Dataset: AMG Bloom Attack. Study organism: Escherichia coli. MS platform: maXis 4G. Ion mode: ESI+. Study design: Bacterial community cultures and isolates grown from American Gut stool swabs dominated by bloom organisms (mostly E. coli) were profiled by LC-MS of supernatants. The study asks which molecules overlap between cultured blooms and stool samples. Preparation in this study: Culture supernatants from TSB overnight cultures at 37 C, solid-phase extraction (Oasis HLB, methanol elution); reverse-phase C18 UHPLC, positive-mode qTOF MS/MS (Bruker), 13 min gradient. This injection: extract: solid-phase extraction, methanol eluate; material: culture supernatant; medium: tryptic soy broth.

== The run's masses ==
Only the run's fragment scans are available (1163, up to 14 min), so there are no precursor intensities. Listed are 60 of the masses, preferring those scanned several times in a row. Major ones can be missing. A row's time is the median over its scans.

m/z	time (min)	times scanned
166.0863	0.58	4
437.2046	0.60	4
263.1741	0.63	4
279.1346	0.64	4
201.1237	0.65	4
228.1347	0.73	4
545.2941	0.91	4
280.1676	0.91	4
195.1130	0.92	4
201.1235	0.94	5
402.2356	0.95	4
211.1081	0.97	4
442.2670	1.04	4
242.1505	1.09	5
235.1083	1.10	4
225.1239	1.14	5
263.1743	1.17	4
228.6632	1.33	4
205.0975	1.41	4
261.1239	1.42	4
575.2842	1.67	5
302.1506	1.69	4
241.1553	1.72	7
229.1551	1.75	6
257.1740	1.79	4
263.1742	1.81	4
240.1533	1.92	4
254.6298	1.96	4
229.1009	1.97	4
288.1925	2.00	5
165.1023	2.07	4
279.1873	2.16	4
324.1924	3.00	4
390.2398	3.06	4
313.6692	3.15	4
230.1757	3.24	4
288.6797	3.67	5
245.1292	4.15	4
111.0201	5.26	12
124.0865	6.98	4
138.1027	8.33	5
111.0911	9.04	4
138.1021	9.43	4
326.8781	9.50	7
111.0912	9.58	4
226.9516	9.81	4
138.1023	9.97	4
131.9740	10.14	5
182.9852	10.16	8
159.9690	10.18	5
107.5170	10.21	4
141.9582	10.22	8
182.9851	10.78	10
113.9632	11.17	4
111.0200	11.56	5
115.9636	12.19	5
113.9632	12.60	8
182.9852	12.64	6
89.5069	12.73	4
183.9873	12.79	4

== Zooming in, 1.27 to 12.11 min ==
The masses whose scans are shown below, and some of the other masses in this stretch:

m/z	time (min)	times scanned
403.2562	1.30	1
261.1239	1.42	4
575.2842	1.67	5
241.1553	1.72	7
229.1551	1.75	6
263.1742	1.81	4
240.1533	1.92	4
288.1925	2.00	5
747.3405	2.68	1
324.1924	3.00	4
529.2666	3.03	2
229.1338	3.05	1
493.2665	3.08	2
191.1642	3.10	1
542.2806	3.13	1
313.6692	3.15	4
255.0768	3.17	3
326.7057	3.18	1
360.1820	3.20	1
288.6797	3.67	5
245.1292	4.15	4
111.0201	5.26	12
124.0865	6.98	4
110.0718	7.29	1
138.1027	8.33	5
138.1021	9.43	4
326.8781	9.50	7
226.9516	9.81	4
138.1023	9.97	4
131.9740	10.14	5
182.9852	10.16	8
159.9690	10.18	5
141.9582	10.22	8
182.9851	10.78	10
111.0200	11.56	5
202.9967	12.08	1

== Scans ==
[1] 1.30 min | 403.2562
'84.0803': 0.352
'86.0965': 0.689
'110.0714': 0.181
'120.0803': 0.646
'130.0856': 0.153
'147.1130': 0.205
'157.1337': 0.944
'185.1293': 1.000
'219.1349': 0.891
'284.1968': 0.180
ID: C18H35N4O6+; most likely C18H34N4O6 as [M+H]+. No structure assigned.
Annotated peaks:
  m/z 284.1968 C14H26N3O3+
  m/z 157.1337 C8H17N2O+
  m/z 147.1130 C6H15N2O2+
  m/z 130.0856 C6H12NO2+
  m/z 120.0803 C8H10N+
  m/z 110.0714 C5H8N3+
  m/z 86.0965 C5H12N+
  m/z 84.0803 C5H10N+

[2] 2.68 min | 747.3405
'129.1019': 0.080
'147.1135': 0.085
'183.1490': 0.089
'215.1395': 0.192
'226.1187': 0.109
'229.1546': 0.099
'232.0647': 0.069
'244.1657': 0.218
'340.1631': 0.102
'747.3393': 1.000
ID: Low-mass fragments fit 129.1019 C6H13N2O+. No confident formula. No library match.

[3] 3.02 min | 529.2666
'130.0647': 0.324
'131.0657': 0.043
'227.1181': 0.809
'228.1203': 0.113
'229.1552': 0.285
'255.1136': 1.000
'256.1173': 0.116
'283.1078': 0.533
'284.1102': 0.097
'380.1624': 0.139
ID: Composition C27H37N4O7+; not identified further. Another ion of the same compound would help confirm this.
Annotated peaks:
  m/z 283.1078 C16H15N2O3+
  m/z 227.1181 C14H15N2O+
  m/z 130.0647 C9H8N+

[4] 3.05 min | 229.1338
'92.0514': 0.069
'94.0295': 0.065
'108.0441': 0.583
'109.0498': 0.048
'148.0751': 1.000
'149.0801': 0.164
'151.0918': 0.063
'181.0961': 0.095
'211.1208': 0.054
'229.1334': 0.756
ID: C14H17N2O+; most likely C14H16N2O as [M+H]+. No structure assigned. This scan alone may not settle the call.
Annotated peaks:
  m/z 229.1334 C14H17N2O+ precursor
  m/z 148.0751 C9H10NO+ (C5H7N lost)
  m/z 108.0441 C6H6NO+
  m/z 94.0295 C5H4NO+

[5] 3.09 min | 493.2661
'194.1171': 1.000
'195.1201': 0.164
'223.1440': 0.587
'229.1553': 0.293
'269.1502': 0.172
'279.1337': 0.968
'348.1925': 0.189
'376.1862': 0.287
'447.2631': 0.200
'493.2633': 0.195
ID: C24H37N4O7+; most likely C24H36N4O7 as [M+H]+. No structure assigned.
Annotated peaks:
  m/z 493.2633 C24H37N4O7+ precursor
  m/z 376.1862 C19H26N3O5+
  m/z 279.1337 C14H19N2O4+
  m/z 223.1440 C12H19N2O2+
  m/z 194.1171 C11H16NO2+

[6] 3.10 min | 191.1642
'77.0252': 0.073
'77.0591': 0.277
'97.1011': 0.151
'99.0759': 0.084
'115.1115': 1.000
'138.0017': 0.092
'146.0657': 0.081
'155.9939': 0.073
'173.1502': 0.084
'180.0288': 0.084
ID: C10H23O3+; most likely C10H22O3 as [M+H]+. No structure assigned.
Annotated peaks:
  m/z 115.1115 C7H15O+ (C3H8O2 lost)
  m/z 97.1011 C7H13+
  m/z 77.0591 C3H9O2+
Possible structures for C10H22O3 [M+H]+ (probability):
  1-(1-butoxypropan-2-yloxy)propan-2-ol, CCCCOCC(C)OCC(C)O, p=0.16
  not listed, p=0.84

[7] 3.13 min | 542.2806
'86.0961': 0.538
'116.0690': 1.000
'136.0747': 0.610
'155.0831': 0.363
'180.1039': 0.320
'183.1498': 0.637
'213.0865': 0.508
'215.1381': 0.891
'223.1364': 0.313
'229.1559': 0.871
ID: Low-mass fragments fit 86.0961 C5H12N+. Commonly read as 86.0961 (leucine or isoleucine immonium), though other structures fit. No confident formula. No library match.

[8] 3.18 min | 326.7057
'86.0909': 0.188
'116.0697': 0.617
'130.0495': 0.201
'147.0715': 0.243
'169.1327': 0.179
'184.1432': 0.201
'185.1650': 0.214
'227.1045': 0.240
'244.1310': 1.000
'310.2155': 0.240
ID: Low-mass fragments fit 116.0697 C5H10NO2+. No confident formula. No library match.

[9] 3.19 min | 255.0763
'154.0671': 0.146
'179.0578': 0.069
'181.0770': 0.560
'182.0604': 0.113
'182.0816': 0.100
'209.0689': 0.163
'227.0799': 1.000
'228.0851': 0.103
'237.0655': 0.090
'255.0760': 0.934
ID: Composition C14H11N2O3+; not identified further. This scan alone may not settle the call.

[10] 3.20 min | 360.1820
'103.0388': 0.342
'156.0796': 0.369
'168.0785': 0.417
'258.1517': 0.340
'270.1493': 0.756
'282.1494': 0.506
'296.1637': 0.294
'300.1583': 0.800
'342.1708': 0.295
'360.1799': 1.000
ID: C20H26NO5+; most likely C20H25NO5 as [M+H]+. No structure assigned.

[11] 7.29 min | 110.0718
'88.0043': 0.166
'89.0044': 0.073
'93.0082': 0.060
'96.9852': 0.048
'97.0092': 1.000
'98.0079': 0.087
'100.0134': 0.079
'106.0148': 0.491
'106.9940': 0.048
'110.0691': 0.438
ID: C5H8N3+; most likely C5H7N3 as [M+H]+. No structure assigned. Much of the strong signal is not assigned to this ion.

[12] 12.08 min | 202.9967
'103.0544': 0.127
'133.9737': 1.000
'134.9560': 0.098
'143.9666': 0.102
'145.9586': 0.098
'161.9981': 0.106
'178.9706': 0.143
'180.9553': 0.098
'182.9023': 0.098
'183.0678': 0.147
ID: Reads as inorganic or metal-containing ion.

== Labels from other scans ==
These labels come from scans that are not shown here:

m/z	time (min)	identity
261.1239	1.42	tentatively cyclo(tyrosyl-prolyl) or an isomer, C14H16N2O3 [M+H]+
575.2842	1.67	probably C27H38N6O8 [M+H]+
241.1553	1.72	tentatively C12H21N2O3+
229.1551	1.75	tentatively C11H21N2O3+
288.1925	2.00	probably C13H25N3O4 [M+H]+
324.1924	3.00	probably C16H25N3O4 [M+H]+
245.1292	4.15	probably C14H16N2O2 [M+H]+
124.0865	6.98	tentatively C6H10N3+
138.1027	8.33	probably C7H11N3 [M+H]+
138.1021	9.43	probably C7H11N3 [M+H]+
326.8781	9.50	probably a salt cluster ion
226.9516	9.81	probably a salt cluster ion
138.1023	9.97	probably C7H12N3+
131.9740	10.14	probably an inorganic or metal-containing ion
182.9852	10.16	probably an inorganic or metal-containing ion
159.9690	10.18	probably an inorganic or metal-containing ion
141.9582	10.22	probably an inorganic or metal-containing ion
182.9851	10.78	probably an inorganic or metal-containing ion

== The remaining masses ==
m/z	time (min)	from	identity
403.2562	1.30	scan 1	probably C18H34N4O6 [M+H]+
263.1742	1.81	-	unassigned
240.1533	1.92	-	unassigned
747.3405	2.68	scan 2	unassigned
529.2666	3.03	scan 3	probably C27H37N4O7+
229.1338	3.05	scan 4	probably C14H16N2O [M+H]+
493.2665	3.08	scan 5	probably C24H36N4O7 [M+H]+
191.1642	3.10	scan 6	probably C10H22O3 [M+H]+
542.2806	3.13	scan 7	unassigned
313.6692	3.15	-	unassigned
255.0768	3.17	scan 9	probably C14H11N2O3+
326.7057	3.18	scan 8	unassigned
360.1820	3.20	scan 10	probably C20H25NO5 [M+H]+
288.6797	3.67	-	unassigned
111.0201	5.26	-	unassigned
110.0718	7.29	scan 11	probably C5H7N3 [M+H]+ (the spectrum may be mixed)
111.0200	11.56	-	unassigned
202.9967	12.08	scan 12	probably an inorganic or metal-containing ion